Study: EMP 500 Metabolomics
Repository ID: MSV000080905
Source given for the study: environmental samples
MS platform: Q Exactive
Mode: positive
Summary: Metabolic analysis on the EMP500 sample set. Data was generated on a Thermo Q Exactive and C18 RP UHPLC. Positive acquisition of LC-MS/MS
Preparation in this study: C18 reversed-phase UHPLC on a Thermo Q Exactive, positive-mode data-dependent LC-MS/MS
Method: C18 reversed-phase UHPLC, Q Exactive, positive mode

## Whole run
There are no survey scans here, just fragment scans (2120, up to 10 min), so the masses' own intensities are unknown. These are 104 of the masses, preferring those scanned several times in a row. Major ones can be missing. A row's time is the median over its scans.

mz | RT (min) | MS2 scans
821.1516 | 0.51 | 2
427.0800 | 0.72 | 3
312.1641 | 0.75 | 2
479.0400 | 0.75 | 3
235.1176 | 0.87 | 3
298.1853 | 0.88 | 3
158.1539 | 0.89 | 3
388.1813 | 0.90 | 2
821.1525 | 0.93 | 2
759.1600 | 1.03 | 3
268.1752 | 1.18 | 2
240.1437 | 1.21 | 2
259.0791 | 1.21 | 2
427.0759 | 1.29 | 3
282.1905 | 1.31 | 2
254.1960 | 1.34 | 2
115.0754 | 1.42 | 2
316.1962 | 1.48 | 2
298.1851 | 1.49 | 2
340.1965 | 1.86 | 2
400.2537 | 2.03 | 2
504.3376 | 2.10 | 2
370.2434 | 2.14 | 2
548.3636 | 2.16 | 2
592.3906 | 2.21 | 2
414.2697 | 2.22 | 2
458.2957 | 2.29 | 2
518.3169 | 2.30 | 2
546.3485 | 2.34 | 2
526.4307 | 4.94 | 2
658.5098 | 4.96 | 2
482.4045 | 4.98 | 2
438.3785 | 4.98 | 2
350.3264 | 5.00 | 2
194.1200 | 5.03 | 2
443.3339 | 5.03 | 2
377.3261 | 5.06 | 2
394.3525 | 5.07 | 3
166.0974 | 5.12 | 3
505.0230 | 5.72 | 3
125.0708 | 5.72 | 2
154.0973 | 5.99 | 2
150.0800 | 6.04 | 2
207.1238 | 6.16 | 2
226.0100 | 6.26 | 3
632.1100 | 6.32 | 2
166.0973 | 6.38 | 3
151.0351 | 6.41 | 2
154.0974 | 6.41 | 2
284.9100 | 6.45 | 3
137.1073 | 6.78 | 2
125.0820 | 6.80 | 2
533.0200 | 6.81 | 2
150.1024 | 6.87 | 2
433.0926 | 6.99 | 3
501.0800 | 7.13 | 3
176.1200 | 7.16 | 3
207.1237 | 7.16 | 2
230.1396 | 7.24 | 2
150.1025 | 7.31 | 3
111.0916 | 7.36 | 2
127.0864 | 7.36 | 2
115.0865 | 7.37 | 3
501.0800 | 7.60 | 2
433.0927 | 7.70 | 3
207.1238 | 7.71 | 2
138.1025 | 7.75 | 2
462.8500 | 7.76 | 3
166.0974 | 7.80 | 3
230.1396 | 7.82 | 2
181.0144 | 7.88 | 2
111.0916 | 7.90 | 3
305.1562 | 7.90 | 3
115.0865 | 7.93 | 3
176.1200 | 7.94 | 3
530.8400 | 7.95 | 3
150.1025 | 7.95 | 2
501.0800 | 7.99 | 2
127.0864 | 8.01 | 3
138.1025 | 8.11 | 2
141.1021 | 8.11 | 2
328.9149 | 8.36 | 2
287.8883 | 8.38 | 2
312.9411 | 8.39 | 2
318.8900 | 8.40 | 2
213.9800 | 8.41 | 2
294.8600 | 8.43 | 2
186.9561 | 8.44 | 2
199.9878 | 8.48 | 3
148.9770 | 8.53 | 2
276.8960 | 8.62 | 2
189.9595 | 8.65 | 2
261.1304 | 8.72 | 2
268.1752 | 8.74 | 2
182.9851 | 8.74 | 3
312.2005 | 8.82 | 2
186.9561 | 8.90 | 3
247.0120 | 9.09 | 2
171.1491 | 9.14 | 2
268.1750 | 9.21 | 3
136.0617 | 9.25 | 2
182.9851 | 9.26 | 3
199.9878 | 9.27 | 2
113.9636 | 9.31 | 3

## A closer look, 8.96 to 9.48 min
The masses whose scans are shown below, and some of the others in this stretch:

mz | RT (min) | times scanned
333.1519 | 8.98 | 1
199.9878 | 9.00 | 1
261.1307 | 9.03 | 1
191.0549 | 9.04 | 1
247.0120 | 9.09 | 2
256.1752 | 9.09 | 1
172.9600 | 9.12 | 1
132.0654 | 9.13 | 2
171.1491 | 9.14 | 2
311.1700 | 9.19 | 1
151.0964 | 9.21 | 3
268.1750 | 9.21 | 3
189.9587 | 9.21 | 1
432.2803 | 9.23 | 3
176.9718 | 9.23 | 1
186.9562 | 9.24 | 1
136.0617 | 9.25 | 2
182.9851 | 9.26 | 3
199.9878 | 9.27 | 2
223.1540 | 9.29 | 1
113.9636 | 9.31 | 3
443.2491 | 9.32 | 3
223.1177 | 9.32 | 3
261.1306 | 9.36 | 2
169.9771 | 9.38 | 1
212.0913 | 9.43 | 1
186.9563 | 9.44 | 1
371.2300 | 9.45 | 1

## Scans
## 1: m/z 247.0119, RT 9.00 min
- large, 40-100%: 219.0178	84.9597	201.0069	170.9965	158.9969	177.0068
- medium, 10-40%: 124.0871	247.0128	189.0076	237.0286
Likely metal adduct ion. (p = 0.87)

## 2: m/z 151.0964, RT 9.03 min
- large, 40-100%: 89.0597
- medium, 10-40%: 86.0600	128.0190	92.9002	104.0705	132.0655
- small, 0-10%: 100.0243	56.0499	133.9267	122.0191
[M+H]+ of C6H14O4; a weak lead is Triethylene glycol, OCCOCCOCCO or something close to it. (p = 0.52).
Chance of each structure for C6H14O4 [M+H]+:
  47% Triethylene glycol, OCCOCCOCCO
  53% not listed
Peak assignments:
  m/z 89.0597 C4H9O2+ (loss of C2H6O2)

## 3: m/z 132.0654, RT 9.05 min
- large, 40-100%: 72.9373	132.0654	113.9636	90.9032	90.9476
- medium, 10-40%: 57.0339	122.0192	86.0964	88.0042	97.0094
Ion formula probably C5H10NO3+. Some main peaks are unassigned, so the spectrum may be mixed.

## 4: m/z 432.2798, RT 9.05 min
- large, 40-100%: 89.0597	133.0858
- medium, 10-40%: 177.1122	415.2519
[M+NH4]+ of C18H38O10, probably Nonaethylene glycol, OCCOCCOCCOCCOCCOCCOCCOCCOCCO. (p = 0.88). Class: Organooxygen compounds.
Chance of each structure for C18H38O10 [M+NH4]+:
  88% Nonaethylene glycol, OCCOCCOCCOCCOCCOCCOCCOCCOCCO
  12% not listed
Peak assignments:
  m/z 415.2519 C18H39O10+ (loss of NH3)
  m/z 177.1122 C8H17O4+ (piece *CCOCCOCCOCCO)
  m/z 89.0597 C4H9O2+ (piece *CCOCCO)

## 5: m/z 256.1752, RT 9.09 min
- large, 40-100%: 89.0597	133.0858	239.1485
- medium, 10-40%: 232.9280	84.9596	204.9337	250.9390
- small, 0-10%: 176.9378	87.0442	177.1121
Tentatively pentaethylene glycol, OCCOCCOCCOCCOCCO (C10H22O6, [M+NH4]+). (p = 0.61). Class: Organooxygen compounds.
Chance of each structure for C10H22O6 [M+NH4]+:
  61% pentaethylene glycol, OCCOCCOCCOCCOCCO
  39% not listed
Peak assignments:
  m/z 239.1485 C10H23O6+ (loss of NH3)
  m/z 177.1121 C8H17O4+
  m/z 89.0597 C4H9O2+
  m/z 87.0442 C4H7O2+

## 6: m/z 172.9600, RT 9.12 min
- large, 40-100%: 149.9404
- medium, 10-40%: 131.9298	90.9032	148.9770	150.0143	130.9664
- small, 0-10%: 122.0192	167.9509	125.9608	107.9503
Likely inorganic or metal-containing ion. (p = 0.80)

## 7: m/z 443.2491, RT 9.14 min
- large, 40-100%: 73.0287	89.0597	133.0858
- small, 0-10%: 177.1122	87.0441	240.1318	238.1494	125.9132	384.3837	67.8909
Likely formula C19H38O11 ([M+H]+, ion C19H39O11+). (p = 0.76).
Chance of each structure for C19H38O11 [M+H]+:
  17% O=COCCOCCOCCOCCOCCOCCOCCOCCOCCO (in silico)
  5% O=C(O)CCOCCOCCOCCOCCOCCOCCOCCOCCO
  78% not listed
Peak assignments:
  m/z 177.1122 C8H17O4+
  m/z 89.0597 C4H9O2+
  m/z 87.0441 C4H7O2+
  m/z 73.0287 C3H5O2+

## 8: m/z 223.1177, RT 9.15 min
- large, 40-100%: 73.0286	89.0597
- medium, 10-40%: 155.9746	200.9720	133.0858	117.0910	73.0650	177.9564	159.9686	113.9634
[M+H]+ of C9H18O6; a weak lead is 2-[2-[2-(2-hydroxyethoxy)ethoxy]ethoxy]ethyl formate, O=COCCOCCOCCOCCO or something close to it. (p = 0.52). Class: Carboxylic acids and derivatives.
Chance of each structure for C9H18O6 [M+H]+:
  45% 2-[2-[2-(2-hydroxyethoxy)ethoxy]ethoxy]ethyl formate, O=COCCOCCOCCOCCO
  55% not listed
Peak assignments:
  m/z 117.0910 C6H13O2+
  m/z 89.0597 C4H9O2+
  m/z 73.0650 C4H9O+
  m/z 73.0286 C3H5O2+

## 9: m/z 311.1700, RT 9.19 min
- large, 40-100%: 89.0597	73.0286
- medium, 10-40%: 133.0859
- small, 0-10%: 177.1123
[M+H]+ of C13H26O8; a weak lead is O=COCCOCCOCCOCCOCCOCCO or something close to it. (p = 0.52). Class: Carboxylic acids and derivatives.
Chance of each structure for C13H26O8 [M+H]+:
  41% O=COCCOCCOCCOCCOCCOCCO
  3% O=C(O)CCOCCOCCOCCOCCOCCO
  56% not listed
Peak assignments:
  m/z 177.1123 C8H17O4+
  m/z 89.0597 C4H9O2+
  m/z 73.0286 C3H5O2+

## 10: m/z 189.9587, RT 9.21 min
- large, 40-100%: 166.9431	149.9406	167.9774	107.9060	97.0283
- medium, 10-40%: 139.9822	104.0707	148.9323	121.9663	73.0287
Likely inorganic or metal-containing ion. (p = 0.80)

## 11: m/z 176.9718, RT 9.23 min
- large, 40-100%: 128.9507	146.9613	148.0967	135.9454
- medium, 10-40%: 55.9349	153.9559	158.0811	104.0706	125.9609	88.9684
Likely inorganic or metal-containing ion. (p = 0.80)

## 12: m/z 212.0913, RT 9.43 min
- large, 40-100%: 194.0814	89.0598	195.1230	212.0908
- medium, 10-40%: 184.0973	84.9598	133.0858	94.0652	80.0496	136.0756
The ion is C10H14NO4+. (p = 0.94).
Chance of each structure for C10H13NO4 [M+H]+:
  11% 4-[2-formyl-5-(hydroxymethyl)pyrrol-1-yl]butanoic acid, O=Cc1ccc(CO)n1CCCC(=O)O
  5% Makomotine D, COC(=O)C(C)n1c(C=O)ccc1CO
  4% 2-(hydroxymethyl)-5-pyridin-4-yloxolane-3,4-diol, OCC1OC(c2ccncc2)C(O)C1O
  3% 2-[2-formyl-5-(hydroxymethyl)pyrrol-1-yl]butanoic acid, CCC(C(=O)O)n1c(C=O)ccc1CO
  77% not listed
Peak assignments:
  m/z 212.0908 C10H14NO4+ precursor
  m/z 194.0814 C10H12NO3+ (loss of H2O)
  m/z 184.0973 C9H14NO3+ (loss of CO)
  m/z 136.0756 C8H10NO+ (loss of C2H4O3)
  m/z 94.0652 C6H8N+
  m/z 89.0598 C4H9O2+
  m/z 80.0496 C5H6N+

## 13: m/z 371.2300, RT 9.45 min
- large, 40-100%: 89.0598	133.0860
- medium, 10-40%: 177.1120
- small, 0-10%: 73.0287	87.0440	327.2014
[M+H]+ of C16H34O9: Octaethylene glycol, OCCOCCOCCOCCOCCOCCOCCOCCO, or an isomer much like it. (p = 0.93). Class: Organooxygen compounds.
Chance of each structure for C16H34O9 [M+H]+:
  46% Octaethylene glycol, OCCOCCOCCOCCOCCOCCOCCOCCO
  54% not listed
Peak assignments:
  m/z 327.2014 C14H31O8+ (loss of C2H4O)
  m/z 177.1120 C8H17O4+
  m/z 89.0598 C4H9O2+
  m/z 87.0440 C4H7O2+
  m/z 73.0287 C3H5O2+

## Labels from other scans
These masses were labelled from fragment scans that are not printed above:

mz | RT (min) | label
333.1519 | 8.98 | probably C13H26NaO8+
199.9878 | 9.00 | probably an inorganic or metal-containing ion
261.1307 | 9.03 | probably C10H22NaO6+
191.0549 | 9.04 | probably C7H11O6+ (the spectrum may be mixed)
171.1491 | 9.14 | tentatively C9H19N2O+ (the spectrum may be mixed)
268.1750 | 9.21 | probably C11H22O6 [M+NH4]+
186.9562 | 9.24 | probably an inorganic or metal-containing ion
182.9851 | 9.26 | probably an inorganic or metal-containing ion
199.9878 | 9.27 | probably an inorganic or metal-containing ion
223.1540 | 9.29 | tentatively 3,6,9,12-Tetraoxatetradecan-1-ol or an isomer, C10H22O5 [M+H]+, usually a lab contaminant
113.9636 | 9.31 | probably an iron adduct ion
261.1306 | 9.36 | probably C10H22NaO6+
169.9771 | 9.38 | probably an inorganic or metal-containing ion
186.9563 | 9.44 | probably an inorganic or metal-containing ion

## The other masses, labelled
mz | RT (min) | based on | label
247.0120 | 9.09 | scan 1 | probably a metal adduct ion
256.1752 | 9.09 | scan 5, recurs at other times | tentatively pentaethylene glycol, C10H22O6 [M+NH4]+, usually a lab contaminant (perhaps background, or a peak's tail)
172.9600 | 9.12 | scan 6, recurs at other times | probably an inorganic or metal-containing ion (perhaps background, or a peak's tail)
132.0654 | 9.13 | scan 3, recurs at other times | tentatively C5H10NO3+ (the spectrum may be mixed) (perhaps background, or a peak's tail)
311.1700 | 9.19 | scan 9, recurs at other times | tentatively O=COCCOCCOCCOCCOCCOCCO or an isomer, C13H26O8 [M+H]+, usually a lab contaminant (perhaps background, or a peak's tail)
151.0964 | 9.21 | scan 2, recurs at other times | tentatively Triethylene glycol or an isomer, C6H14O4 [M+H]+, usually a lab contaminant (perhaps background, or a peak's tail)
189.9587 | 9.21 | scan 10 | probably an inorganic or metal-containing ion
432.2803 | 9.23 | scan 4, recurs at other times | likely Nonaethylene glycol, C18H38O10 [M+NH4]+, usually a lab contaminant (perhaps background, or a peak's tail)
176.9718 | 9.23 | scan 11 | probably an inorganic or metal-containing ion
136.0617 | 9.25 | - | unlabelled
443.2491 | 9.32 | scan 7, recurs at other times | probably C19H38O11 [M+H]+ (perhaps background, or a peak's tail)
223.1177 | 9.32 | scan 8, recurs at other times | tentatively 2-[2-[2-(2-hydroxyethoxy)ethoxy]ethoxy]ethyl formate or an isomer, C9H18O6 [M+H]+, usually a lab contaminant (perhaps background, or a peak's tail)
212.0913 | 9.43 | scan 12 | C10H14NO4+
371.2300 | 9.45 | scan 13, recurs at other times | Octaethylene glycol or an isomer, C16H34O9 [M+H]+, usually a lab contaminant (perhaps background, or a peak's tail)